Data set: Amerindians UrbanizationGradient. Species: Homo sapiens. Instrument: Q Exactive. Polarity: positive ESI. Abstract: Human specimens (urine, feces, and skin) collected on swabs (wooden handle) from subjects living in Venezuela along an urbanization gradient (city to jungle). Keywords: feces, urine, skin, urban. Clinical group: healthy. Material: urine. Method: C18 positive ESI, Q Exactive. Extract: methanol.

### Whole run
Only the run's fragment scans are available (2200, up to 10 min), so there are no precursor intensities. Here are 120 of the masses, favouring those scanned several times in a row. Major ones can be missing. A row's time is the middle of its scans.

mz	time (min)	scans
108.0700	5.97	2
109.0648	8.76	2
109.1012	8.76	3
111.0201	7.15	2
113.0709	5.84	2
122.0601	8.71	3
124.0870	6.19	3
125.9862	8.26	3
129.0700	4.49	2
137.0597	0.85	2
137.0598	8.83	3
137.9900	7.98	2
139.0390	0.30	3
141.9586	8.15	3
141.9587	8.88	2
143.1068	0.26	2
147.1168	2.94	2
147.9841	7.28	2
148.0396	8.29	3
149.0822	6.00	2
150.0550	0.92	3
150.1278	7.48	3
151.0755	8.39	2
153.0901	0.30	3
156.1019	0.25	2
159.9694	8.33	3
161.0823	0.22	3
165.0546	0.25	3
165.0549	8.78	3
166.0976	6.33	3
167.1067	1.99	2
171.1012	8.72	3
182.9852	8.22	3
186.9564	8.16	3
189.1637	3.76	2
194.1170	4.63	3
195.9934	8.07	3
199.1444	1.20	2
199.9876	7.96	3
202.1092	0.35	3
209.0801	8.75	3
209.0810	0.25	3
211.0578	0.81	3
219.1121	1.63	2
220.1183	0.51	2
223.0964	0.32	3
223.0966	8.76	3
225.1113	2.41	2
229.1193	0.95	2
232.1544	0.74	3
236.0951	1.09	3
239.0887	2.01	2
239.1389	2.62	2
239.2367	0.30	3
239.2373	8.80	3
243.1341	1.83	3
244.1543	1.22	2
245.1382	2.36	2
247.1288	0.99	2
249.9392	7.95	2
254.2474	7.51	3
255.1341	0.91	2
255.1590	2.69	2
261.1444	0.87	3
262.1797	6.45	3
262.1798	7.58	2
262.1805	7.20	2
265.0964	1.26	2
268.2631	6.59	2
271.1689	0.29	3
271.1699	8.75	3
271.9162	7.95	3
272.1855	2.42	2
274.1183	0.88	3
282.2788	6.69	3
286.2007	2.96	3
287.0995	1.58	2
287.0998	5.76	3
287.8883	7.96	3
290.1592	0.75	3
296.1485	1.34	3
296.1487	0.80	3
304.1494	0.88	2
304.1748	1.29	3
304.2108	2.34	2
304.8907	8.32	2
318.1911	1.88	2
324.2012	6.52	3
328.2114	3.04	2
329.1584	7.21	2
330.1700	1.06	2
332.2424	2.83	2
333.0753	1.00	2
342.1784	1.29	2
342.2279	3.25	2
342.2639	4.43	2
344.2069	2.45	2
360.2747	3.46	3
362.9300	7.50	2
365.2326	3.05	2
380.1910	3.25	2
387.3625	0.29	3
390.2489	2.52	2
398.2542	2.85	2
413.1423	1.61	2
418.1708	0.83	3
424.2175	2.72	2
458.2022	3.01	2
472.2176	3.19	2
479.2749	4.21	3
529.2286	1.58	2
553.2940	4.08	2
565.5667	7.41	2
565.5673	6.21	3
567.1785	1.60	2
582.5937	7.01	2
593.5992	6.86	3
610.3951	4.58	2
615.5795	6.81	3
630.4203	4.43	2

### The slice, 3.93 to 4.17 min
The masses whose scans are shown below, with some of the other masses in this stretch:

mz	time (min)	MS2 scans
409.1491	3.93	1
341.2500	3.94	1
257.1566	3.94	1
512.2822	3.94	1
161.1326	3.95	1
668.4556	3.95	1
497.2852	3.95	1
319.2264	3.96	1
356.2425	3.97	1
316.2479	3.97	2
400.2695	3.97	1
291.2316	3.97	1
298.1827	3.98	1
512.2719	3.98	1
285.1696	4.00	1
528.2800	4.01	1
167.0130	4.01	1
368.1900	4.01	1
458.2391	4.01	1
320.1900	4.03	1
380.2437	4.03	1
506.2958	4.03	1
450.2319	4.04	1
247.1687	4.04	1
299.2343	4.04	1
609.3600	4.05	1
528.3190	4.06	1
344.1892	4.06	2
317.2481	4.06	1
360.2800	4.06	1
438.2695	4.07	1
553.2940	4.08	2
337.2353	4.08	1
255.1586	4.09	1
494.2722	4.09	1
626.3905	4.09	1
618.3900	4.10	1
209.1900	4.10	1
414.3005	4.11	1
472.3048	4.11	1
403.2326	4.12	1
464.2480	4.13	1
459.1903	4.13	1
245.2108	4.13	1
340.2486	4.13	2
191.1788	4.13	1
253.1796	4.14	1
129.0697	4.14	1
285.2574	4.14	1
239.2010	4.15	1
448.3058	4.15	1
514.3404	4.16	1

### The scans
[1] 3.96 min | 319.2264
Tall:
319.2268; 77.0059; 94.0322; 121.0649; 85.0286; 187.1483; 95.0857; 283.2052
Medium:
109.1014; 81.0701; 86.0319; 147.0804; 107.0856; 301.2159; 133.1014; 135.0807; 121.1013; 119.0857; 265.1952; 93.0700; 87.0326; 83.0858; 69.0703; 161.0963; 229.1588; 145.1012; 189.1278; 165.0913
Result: The ion is C20H31O3+. (p = 0.91).
Assigned peaks:
m/z 319.2268 C20H31O3+ precursor
m/z 301.2159 C20H29O2+ (H2O lost)
m/z 283.2052 C20H27O+ (2 H2O lost)
m/z 265.1952 C20H25+ (3 H2O lost)
m/z 229.1588 C16H21O+ (C4H10O2 lost)
m/z 189.1278 C13H17O+ (C7H14O2 lost)
m/z 187.1483 C14H19+ (C6H12O3 lost)
m/z 165.0913 C10H13O2+ (C10H18O lost)
m/z 161.0963 C11H13O+ (C9H18O2 lost)
m/z 147.0804 C10H11O+ (C10H20O2 lost)
m/z 145.1012 C11H13+ (C9H18O3 lost)
m/z 135.0807 C9H11O+ (C11H20O2 lost)
m/z 133.1014 C10H13+ (C10H18O3 lost)
m/z 121.1013 C9H13+ (C11H18O3 lost)
m/z 121.0649 C8H9O+ (C12H22O2 lost)
m/z 119.0857 C9H11+
m/z 109.1014 C8H13+
m/z 107.0856 C8H11+
m/z 95.0857 C7H11+
m/z 93.0700 C7H9+
m/z 85.0286 C4H5O2+
m/z 83.0858 C6H11+
m/z 81.0701 C6H9+
m/z 69.0703 C5H9+

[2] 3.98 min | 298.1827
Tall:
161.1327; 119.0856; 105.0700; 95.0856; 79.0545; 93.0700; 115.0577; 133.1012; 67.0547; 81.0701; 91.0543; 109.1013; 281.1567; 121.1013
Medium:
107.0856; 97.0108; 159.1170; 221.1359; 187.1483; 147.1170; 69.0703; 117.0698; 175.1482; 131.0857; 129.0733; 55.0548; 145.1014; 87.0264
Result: Precursor loses NH3 to 281.1567. Ranked ion formulas (unconfirmed): C16H28NO2S+, score 0.87. If C16H28NO2S+: assigned ions: 281.1567 C16H25O2S+, 187.1483 C14H19+, 175.1482 C13H19+, 161.1327 C12H17+, 159.1170 C12H15+, 147.1170 C11H15+, 145.1014 C11H13+, 133.1012 C10H13+, 131.0857 C10H11+, 129.0733 C7H13S+, 121.1013 C9H13+, 119.0856 C9H11+, 117.0698 C9H9+, 115.0577 C6H11S+, 109.1013 C8H13+, 107.0856 C8H11+, 105.0700 C8H9+, 97.0108 C5H5S+, 95.0856 C7H11+, 93.0700 C7H9+, 91.0543 C7H7+, 87.0264 C4H7S+, 81.0701 C6H9+, 79.0545 C6H7+, 69.0703 C5H9+, 67.0547 C5H7+, 55.0548 C4H7+. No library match.

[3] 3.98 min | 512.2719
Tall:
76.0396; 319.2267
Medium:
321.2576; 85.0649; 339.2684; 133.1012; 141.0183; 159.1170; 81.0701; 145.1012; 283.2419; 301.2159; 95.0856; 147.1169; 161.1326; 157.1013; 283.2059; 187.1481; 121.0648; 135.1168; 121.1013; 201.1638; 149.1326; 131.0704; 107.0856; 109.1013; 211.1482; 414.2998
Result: Fragments with one fitting formula: 161.1326 C12H17+, 159.1170 C12H15+, 157.1013 C12H13+, 149.1326 C11H17+, 147.1169 C11H15+, 145.1012 C11H13+, 135.1168 C10H15+, 133.1012 C10H13+, 131.0704 C6H11O3+, 121.1013 C9H13+, 109.1013 C8H13+, 107.0856 C8H11+, 95.0856 C7H11+, 85.0649 C5H9O+, 81.0701 C6H9+, 76.0396 C2H6NO2+. Formula: undetermined. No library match.

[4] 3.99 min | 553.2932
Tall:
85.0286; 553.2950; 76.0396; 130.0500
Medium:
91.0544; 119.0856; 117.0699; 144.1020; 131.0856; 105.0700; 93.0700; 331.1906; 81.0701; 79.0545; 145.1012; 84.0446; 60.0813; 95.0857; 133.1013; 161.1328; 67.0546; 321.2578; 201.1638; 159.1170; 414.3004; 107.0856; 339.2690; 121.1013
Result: Fragments with one fitting formula: 161.1328 C12H17+, 159.1170 C12H15+, 145.1012 C11H13+, 144.1020 C7H14NO2+, 133.1013 C10H13+, 131.0856 C10H11+, 130.0500 C5H8NO3+, 121.1013 C9H13+, 119.0856 C9H11+, 117.0699 C9H9+, 107.0856 C8H11+, 105.0700 C8H9+, 95.0857 C7H11+, 93.0700 C7H9+, 91.0544 C7H7+, 85.0286 C4H5O2+, 84.0446 C4H6NO+, 81.0701 C6H9+, 79.0545 C6H7+, 76.0396 C2H6NO2+, 67.0546 C5H7+, 60.0813 C3H10N+. Commonly read as 91.0544 (benzyl or tropylium), 85.0286 (the acylcarnitine marker), though other structures fit. Formula: undetermined. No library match.

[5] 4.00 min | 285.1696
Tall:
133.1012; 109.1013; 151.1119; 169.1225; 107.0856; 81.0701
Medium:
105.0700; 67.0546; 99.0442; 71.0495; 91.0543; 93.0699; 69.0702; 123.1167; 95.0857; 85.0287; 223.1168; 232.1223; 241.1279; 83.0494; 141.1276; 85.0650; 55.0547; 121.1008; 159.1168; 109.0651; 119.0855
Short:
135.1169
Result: Tentative composition C15H25O5+. (p = 0.59).
Assigned peaks:
m/z 169.1225 C10H17O2+ (C5H8O3 lost)
m/z 159.1168 C12H15+
m/z 151.1119 C10H15O+ (C5H10O4 lost)
m/z 141.1276 C9H17O+ (C6H8O4 lost)
m/z 135.1169 C10H15+ (C5H10O5 lost)
m/z 133.1012 C10H13+ (C5H12O5 lost)
m/z 123.1167 C9H15+ (C6H10O5 lost)
m/z 121.1008 C9H13+ (C6H12O5 lost)
m/z 119.0855 C9H11+ (C6H14O5 lost)
m/z 109.1013 C8H13+ (C7H12O5 lost)
m/z 109.0651 C7H9O+ (C8H16O4 lost)
m/z 107.0856 C8H11+ (C7H14O5 lost)
m/z 105.0700 C8H9+ (C7H16O5 lost)
m/z 99.0442 C5H7O2+ (C10H18O3 lost)
m/z 95.0857 C7H11+ (C8H14O5 lost)
m/z 93.0699 C7H9+ (C8H16O5 lost)
m/z 91.0543 C7H7+ (C8H18O5 lost)
m/z 85.0650 C5H9O+
m/z 85.0287 C4H5O2+
m/z 83.0494 C5H7O+
m/z 81.0701 C6H9+
m/z 71.0495 C4H7O+
m/z 69.0702 C5H9+
m/z 67.0546 C5H7+
m/z 55.0547 C4H7+

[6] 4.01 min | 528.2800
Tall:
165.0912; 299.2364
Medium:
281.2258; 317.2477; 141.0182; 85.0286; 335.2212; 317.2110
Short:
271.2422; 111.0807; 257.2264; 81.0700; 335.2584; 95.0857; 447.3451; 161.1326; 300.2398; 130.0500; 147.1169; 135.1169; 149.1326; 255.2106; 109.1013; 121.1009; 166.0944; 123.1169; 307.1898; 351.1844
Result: Tentative composition C24H43NNaO10+. Another ion of the same compound would help confirm this. (p = 0.81).
Assigned peaks:
m/z 317.2477 C21H33O2+
m/z 299.2364 C21H31O+
m/z 281.2258 C21H29+
m/z 271.2422 C20H31+
m/z 165.0912 C10H13O2+
m/z 141.0182 C6H5O4+
m/z 111.0807 C7H11O+
m/z 85.0286 C4H5O2+

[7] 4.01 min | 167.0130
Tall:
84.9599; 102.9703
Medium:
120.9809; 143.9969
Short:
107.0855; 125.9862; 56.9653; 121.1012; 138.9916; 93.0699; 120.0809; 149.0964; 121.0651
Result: Likely inorganic or metal-containing ion. (p = 0.80)

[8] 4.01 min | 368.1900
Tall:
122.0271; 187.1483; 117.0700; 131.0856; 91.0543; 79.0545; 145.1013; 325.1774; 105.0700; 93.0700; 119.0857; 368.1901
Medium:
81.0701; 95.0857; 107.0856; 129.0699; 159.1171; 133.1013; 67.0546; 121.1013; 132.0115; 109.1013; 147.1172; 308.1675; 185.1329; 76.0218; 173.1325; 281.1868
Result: C19H30NO4S+; most likely C19H29NO4S as [M+H]+. No structure assigned. (p = 0.81).
Assigned peaks:
m/z 368.1901 C19H30NO4S+ precursor
m/z 308.1675 C17H26NO2S+ (C2H4O2 lost)
m/z 187.1483 C14H19+ (C5H11NO4S lost)
m/z 185.1329 C14H17+ (C5H13NO4S lost)
m/z 173.1325 C13H17+ (C6H13NO4S lost)
m/z 159.1171 C12H15+
m/z 147.1172 C11H15+
m/z 145.1013 C11H13+
m/z 133.1013 C10H13+
m/z 132.0115 C4H6NO2S+
m/z 131.0856 C10H11+
m/z 129.0699 C10H9+
m/z 122.0271 C3H8NO2S+
m/z 121.1013 C9H13+
m/z 119.0857 C9H11+
m/z 117.0700 C9H9+
m/z 109.1013 C8H13+
m/z 107.0856 C8H11+
m/z 105.0700 C8H9+
m/z 95.0857 C7H11+
m/z 93.0700 C7H9+
m/z 91.0543 C7H7+
m/z 81.0701 C6H9+
m/z 79.0545 C6H7+
m/z 76.0218 C2H6NS+
m/z 67.0546 C5H7+

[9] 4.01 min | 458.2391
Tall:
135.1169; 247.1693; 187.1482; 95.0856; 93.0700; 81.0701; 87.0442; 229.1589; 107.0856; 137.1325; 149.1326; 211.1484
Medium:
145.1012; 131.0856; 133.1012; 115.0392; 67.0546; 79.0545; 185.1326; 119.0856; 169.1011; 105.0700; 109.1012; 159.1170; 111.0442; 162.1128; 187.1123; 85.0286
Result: Tentative composition C22H36NO9+. (p = 0.63).
Assigned peaks:
m/z 247.1693 C16H23O2+
m/z 229.1589 C16H21O+
m/z 211.1484 C16H19+
m/z 187.1482 C14H19+
m/z 187.1123 C13H15O+
m/z 185.1326 C14H17+
m/z 169.1011 C13H13+
m/z 162.1128 C7H16NO3+
m/z 159.1170 C12H15+
m/z 149.1326 C11H17+
m/z 145.1012 C11H13+
m/z 137.1325 C10H17+
m/z 135.1169 C10H15+
m/z 133.1012 C10H13+
m/z 131.0856 C10H11+
m/z 119.0856 C9H11+
m/z 115.0392 C5H7O3+
m/z 111.0442 C6H7O2+
m/z 109.1012 C8H13+
m/z 107.0856 C8H11+
m/z 105.0700 C8H9+
m/z 95.0856 C7H11+
m/z 93.0700 C7H9+
m/z 87.0442 C4H7O2+
m/z 85.0286 C4H5O2+
m/z 81.0701 C6H9+
m/z 79.0545 C6H7+
m/z 67.0546 C5H7+

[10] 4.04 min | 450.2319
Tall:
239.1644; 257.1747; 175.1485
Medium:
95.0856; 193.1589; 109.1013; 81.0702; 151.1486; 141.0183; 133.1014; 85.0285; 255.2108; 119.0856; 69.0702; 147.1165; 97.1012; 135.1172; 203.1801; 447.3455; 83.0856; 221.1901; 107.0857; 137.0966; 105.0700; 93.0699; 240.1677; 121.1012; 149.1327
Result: Fragments with one fitting formula: 151.1486 C11H19+, 149.1327 C11H17+, 147.1165 C11H15+, 137.0966 C9H13O+, 135.1172 C10H15+, 133.1014 C10H13+, 121.1012 C9H13+, 119.0856 C9H11+, 109.1013 C8H13+, 107.0857 C8H11+, 105.0700 C8H9+, 97.1012 C7H13+, 95.0856 C7H11+, 93.0699 C7H9+, 85.0285 C4H5O2+, 83.0856 C6H11+, 81.0702 C6H9+, 69.0702 C5H9+. Ranked ion formulas (unconfirmed): C20H36NO10+, score 0.38. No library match.

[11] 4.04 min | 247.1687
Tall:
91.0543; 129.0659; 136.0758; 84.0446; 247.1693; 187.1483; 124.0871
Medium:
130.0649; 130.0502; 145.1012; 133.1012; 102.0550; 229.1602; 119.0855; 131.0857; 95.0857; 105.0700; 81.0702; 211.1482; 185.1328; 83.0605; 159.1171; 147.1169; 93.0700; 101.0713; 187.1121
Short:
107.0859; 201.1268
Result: Tentative composition C16H23O2+.

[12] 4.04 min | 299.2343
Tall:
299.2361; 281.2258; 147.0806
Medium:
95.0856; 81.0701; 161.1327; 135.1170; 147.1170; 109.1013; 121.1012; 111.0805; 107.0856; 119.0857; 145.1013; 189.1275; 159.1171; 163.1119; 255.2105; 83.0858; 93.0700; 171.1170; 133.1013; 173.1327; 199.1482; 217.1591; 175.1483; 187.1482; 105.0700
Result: Fragments with one fitting formula: 163.1119 C11H15O+, 161.1327 C12H17+, 147.1170 C11H15+, 135.1170 C10H15+, 133.1013 C10H13+, 121.1012 C9H13+, 119.0857 C9H11+, 109.1013 C8H13+, 107.0856 C8H11+, 105.0700 C8H9+, 95.0856 C7H11+, 93.0700 C7H9+, 83.0858 C6H11+, 81.0701 C6H9+. Formula: undetermined. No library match.

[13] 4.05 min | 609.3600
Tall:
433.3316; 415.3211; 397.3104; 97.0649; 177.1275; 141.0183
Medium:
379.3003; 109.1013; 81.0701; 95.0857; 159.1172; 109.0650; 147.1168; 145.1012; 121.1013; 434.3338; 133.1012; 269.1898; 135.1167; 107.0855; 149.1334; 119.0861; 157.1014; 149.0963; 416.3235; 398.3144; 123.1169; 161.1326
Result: C33H53O10+; most likely C33H52O10 as [M+H]+. No structure assigned. (p = 0.89). Class: Steroids and steroid derivatives.
Assigned peaks:
m/z 433.3316 C27H45O4+ (C6H8O6 lost)
m/z 415.3211 C27H43O3+ (C6H10O7 lost)
m/z 397.3104 C27H41O2+
m/z 379.3003 C27H39O+
m/z 269.1898 C19H25O+
m/z 177.1275 C12H17O+
m/z 161.1326 C12H17+
m/z 159.1172 C12H15+
m/z 157.1014 C12H13+
m/z 149.1334 C11H17+
m/z 149.0963 C10H13O+
m/z 147.1168 C11H15+
m/z 145.1012 C11H13+
m/z 141.0183 C6H5O4+
m/z 135.1167 C10H15+
m/z 133.1012 C10H13+
m/z 123.1169 C9H15+
m/z 121.1013 C9H13+
m/z 119.0861 C9H11+
m/z 109.1013 C8H13+
m/z 109.0650 C7H9O+
m/z 107.0855 C8H11+
m/z 97.0649 C6H9O+
m/z 95.0857 C7H11+
m/z 81.0701 C6H9+

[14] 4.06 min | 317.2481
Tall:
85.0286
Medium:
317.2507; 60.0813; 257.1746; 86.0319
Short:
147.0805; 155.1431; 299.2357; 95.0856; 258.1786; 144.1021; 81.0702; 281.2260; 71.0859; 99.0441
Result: Tentative composition C21H33O2+. This scan alone may not settle the call. (p = 0.79).
Possible structures for C21H32O2 [M+H]+ (probability):
5beta-pregnan-3,20-dione, CC(=O)C1CCC2C3CCC4CC(=O)CCC4(C)C3CCC12C 23%
CC12CCCCC1CCC1C2CCC2(C)C3CCC12OCC3=O 8%
CC(=O)C1CC(=O)C2C3CCC4CCCCC4(C)C3CCC12C 7%
CC12CCCCC1CCC1C2CCC2(C)C(C(=O)C=O)CCC12 5%
something else 57%
Assigned peaks:
m/z 317.2507 C21H33O2+ precursor
m/z 147.0805 C10H11O+ (C11H22O lost)
m/z 85.0286 C4H5O2+

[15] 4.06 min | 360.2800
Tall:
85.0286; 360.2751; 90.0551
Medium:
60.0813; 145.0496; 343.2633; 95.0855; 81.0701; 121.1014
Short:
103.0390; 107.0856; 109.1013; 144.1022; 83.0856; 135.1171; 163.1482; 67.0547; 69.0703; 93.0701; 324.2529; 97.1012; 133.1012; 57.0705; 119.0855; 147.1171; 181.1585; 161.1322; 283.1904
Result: Fragments with one fitting formula: 121.1014 C9H13+, 95.0855 C7H11+, 90.0551 C3H8NO2+, 85.0286 C4H5O2+, 81.0701 C6H9+, 60.0813 C3H10N+. Commonly read as 85.0286 (the acylcarnitine marker), though other structures fit. Formula: undetermined. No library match.

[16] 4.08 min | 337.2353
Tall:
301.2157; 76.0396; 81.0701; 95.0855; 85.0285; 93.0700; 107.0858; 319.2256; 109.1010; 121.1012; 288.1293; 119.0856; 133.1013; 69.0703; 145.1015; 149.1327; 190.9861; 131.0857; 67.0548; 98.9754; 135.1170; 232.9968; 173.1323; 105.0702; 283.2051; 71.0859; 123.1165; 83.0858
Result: Tentative composition C20H33O4+. This scan alone may not settle the call. (p = 0.82).
Possible structures for C20H34O5 [M+H-H2O]+ (probability):
alprostadil, CCCCCC(O)C=CC1C(O)CC(=O)C1CCCCCCC(=O)O 16%
6-beta-Prostaglandin I1, CCCCCC(O)C=CC1C(O)CC2OC(CCCCC(=O)O)CC21 3%
something else 81%
Assigned peaks:
m/z 319.2256 C20H31O3+ (H2O lost)
m/z 301.2157 C20H29O2+ (2 H2O lost)
m/z 283.2051 C20H27O+ (3 H2O lost)
m/z 173.1323 C13H17+ (C7H16O4 lost)
m/z 149.1327 C11H17+ (C9H16O4 lost)
m/z 145.1015 C11H13+ (C9H20O4 lost)
m/z 135.1170 C10H15+
m/z 133.1013 C10H13+
m/z 131.0857 C10H11+
m/z 123.1165 C9H15+
m/z 121.1012 C9H13+
m/z 119.0856 C9H11+
m/z 109.1010 C8H13+
m/z 107.0858 C8H11+
m/z 105.0702 C8H9+
m/z 95.0855 C7H11+
m/z 93.0700 C7H9+
m/z 85.0285 C4H5O2+
m/z 83.0858 C6H11+
m/z 81.0701 C6H9+
m/z 71.0859 C5H11+
m/z 69.0703 C5H9+
m/z 67.0548 C5H7+

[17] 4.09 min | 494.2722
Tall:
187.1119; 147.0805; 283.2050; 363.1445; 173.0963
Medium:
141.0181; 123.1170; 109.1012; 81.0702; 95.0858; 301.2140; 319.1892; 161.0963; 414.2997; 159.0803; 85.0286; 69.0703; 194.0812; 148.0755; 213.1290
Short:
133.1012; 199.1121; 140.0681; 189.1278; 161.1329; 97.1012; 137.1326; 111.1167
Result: Fragments with one fitting formula: 123.1170 C9H15+, 109.1012 C8H13+, 95.0858 C7H11+, 85.0286 C4H5O2+, 81.0702 C6H9+, 69.0703 C5H9+. Ranked ion formulas (unconfirmed): C26H40NO8+, score 0.13. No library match.

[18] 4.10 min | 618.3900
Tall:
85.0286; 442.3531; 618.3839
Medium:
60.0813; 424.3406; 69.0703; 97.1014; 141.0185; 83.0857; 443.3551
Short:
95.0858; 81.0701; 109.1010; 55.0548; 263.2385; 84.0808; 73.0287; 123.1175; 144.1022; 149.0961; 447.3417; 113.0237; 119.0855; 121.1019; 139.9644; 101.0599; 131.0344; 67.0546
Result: Fragments with one fitting formula: 97.1014 C7H13+, 85.0286 C4H5O2+, 83.0857 C6H11+, 69.0703 C5H9+, 60.0813 C3H10N+. Commonly read as 85.0286 (the acylcarnitine marker), though other structures fit. Formula: undetermined. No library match.

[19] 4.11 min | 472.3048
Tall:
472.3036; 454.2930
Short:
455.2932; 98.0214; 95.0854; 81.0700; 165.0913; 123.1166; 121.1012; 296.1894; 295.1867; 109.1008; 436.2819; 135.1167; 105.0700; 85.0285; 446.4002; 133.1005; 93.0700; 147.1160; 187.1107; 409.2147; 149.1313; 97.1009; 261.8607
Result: [M+Na]+ of C26H43NO5; probably Glycoursodeoxycholic acid, CC(CCC(=O)NCC(=O)O)C1CCC2C3C(O)CC4CC(O)CCC4(C)C3CCC12C or a near isomer. (p = 0.78). Class: Steroids and steroid derivatives.
Possible structures for C26H43NO5 [M+Na]+ (probability):
Glycoursodeoxycholic acid, CC(CCC(=O)NCC(=O)O)C1CCC2C3C(O)CC4CC(O)CCC4(C)C3CCC12C 21%
Glycohyodeoxycholic acid, CC(CCC(=O)NCC(=O)O)C1CCC2C3CC(O)C4CC(O)CCC4(C)C3CCC12C 7%
glycodeoxycholic acid, CC(CCC(=O)NCC(=O)O)C1CCC2C3CCC4CC(O)CCC4(C)C3CC(O)C12C 6%
something else 66%
Assigned peaks:
m/z 472.3036 C26H43NNaO5+ precursor
m/z 454.2930 C26H41NNaO4+ (H2O lost)
m/z 98.0214 C2H5NNaO2+
m/z 95.0854 C7H11+

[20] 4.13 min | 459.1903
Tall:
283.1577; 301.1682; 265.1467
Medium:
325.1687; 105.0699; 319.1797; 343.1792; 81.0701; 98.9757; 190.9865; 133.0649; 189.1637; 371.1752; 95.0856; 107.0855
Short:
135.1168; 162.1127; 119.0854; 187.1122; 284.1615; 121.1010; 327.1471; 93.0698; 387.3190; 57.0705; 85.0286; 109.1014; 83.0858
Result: Tentative composition C27H27N2O5+. (p = 0.51).
Assigned peaks:
m/z 371.1752 C24H23N2O2+ (C3H4O3 lost)
m/z 343.1792 C23H23N2O+ (C4H4O4 lost)
m/z 325.1687 C23H21N2+ (C4H6O5 lost)
m/z 319.1797 C21H23N2O+ (C6H4O4 lost)
m/z 283.1577 C18H21NO2+•
m/z 265.1467 C18H19NO+•
m/z 187.1122 C13H15O+
m/z 162.1127 C7H16NO3+
m/z 135.1168 C10H15+
m/z 133.0649 C9H9O+
m/z 121.1010 C9H13+
m/z 119.0854 C9H11+
m/z 107.0855 C8H11+
m/z 105.0699 C8H9+
m/z 95.0856 C7H11+
m/z 81.0701 C6H9+

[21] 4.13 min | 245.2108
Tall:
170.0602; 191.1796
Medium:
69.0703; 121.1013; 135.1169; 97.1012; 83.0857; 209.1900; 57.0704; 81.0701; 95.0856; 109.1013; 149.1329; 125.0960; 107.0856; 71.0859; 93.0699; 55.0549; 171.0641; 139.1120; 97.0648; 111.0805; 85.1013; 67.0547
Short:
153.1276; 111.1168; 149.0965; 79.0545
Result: C14H29O3+; most likely C14H28O3 as [M+H]+. No structure assigned. (p = 0.94).
Possible structures for C14H28O3 [M+H]+ (probability):
14-hydroxytetradecanoate, O=C(O)CCCCCCCCCCCCCO 18%
hydroxytetradecanoate, CCCCCCCCCCCC(O)CC(=O)O 6%
something else 76%
Assigned peaks:
m/z 209.1900 C14H25O+ (2 H2O lost)
m/z 191.1796 C14H23+ (3 H2O lost)
m/z 149.1329 C11H17+
m/z 125.0960 C8H13O+
m/z 121.1013 C9H13+
m/z 111.1168 C8H15+ (C6H14O3 lost)
m/z 111.0805 C7H11O+
m/z 109.1013 C8H13+
m/z 107.0856 C8H11+
m/z 97.1012 C7H13+ (C7H16O3 lost)
m/z 97.0648 C6H9O+
m/z 95.0856 C7H11+
m/z 93.0699 C7H9+
m/z 85.1013 C6H13+ (C8H16O3 lost)
m/z 83.0857 C6H11+ (C8H18O3 lost)
m/z 81.0701 C6H9+
m/z 79.0545 C6H7+
m/z 71.0859 C5H11+ (C9H18O3 lost)
m/z 69.0703 C5H9+ (C9H20O3 lost)
m/z 67.0547 C5H7+
m/z 57.0704 C4H9+ (C10H20O3 lost)
m/z 55.0549 C4H7+ (C10H22O3 lost)

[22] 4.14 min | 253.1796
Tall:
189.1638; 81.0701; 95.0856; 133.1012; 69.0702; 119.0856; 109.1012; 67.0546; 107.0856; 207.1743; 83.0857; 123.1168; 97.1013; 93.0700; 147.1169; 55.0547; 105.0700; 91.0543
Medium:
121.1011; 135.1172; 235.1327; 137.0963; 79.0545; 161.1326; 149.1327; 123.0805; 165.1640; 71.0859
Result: The ion is C15H25O3+. This scan alone may not settle the call. (p = 0.97).
Assigned peaks:
m/z 207.1743 C14H23O+ (CH2O2 lost)
m/z 189.1638 C14H21+ (CH2O2 + H2O lost)
m/z 165.1640 C12H21+ (C3H4O3 lost)
m/z 161.1326 C12H17+ (C3H8O3 lost)
m/z 149.1327 C11H17+ (C4H8O3 lost)
m/z 147.1169 C11H15+ (C4H10O3 lost)
m/z 137.0963 C9H13O+ (C6H12O2 lost)
m/z 135.1172 C10H15+ (C5H10O3 lost)
m/z 133.1012 C10H13+ (C5H12O3 lost)
m/z 123.1168 C9H15+ (C6H10O3 lost)
m/z 123.0805 C8H11O+ (C7H14O2 lost)
m/z 121.1011 C9H13+ (C6H12O3 lost)
m/z 119.0856 C9H11+ (C6H14O3 lost)
m/z 109.1012 C8H13+ (C7H12O3 lost)
m/z 107.0856 C8H11+ (C7H14O3 lost)
m/z 105.0700 C8H9+ (C7H16O3 lost)
m/z 97.1013 C7H13+ (C8H12O3 lost)
m/z 95.0856 C7H11+ (C8H14O3 lost)
m/z 93.0700 C7H9+ (C8H16O3 lost)
m/z 91.0543 C7H7+ (C8H18O3 lost)
m/z 83.0857 C6H11+ (C9H14O3 lost)
m/z 81.0701 C6H9+ (C9H16O3 lost)
m/z 79.0545 C6H7+ (C9H18O3 lost)
m/z 71.0859 C5H11+ (C10H14O3 lost)
m/z 69.0702 C5H9+ (C10H16O3 lost)
m/z 67.0546 C5H7+ (C10H18O3 lost)
m/z 55.0547 C4H7+ (C11H18O3 lost)

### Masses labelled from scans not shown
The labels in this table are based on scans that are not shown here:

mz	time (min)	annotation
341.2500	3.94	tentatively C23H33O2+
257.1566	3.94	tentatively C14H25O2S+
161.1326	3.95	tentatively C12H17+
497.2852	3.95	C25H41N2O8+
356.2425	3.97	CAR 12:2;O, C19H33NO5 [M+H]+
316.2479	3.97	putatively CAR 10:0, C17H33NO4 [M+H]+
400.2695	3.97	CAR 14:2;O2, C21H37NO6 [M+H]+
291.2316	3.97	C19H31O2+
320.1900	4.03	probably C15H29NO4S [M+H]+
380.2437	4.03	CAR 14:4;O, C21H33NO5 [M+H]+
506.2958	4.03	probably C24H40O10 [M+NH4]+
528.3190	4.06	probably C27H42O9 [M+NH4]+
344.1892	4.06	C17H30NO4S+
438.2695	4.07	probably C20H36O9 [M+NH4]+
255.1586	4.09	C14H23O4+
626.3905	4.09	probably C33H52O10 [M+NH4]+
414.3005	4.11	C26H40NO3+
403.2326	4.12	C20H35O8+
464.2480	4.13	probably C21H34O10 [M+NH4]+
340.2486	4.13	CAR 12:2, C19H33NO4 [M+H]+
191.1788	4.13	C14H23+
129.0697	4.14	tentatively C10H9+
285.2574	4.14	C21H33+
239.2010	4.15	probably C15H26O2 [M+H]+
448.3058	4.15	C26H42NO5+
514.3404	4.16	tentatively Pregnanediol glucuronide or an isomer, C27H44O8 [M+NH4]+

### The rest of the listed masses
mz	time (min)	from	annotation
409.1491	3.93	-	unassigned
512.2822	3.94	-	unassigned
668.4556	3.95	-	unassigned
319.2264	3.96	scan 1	C20H31O3+
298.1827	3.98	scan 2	unassigned
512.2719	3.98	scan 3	unassigned
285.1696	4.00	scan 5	tentatively C15H25O5+
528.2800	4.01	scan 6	tentatively C24H43NNaO10+
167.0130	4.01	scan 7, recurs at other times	probably an inorganic or metal-containing ion (perhaps background, or a peak's tail)
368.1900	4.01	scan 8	probably C19H29NO4S [M+H]+
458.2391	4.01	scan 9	tentatively C22H36NO9+
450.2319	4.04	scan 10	unassigned
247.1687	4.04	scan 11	tentatively C16H23O2+
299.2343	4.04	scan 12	unassigned
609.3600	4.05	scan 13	probably C33H52O10 [M+H]+
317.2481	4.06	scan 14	tentatively C21H33O2+
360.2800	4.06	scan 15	unassigned
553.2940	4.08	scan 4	unassigned
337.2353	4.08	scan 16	tentatively C20H33O4+
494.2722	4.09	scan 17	unassigned
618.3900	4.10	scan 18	unassigned
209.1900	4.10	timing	probably [M+H-2H2O]+ of the molecule that gives 245.2108 (C14H28O3)
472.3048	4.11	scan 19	likely Glycoursodeoxycholic acid or an isomer, C26H43NO5 [M+Na]+
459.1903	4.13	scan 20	tentatively C27H27N2O5+
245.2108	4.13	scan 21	probably C14H28O3 [M+H]+
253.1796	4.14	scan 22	probably C15H25O3+

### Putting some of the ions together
- At 4.13 min, 2 masses probably come from one molecule, C14H28O3: 245.2108 [M+H]+ and 209.1900 [M+H-2H2O]+.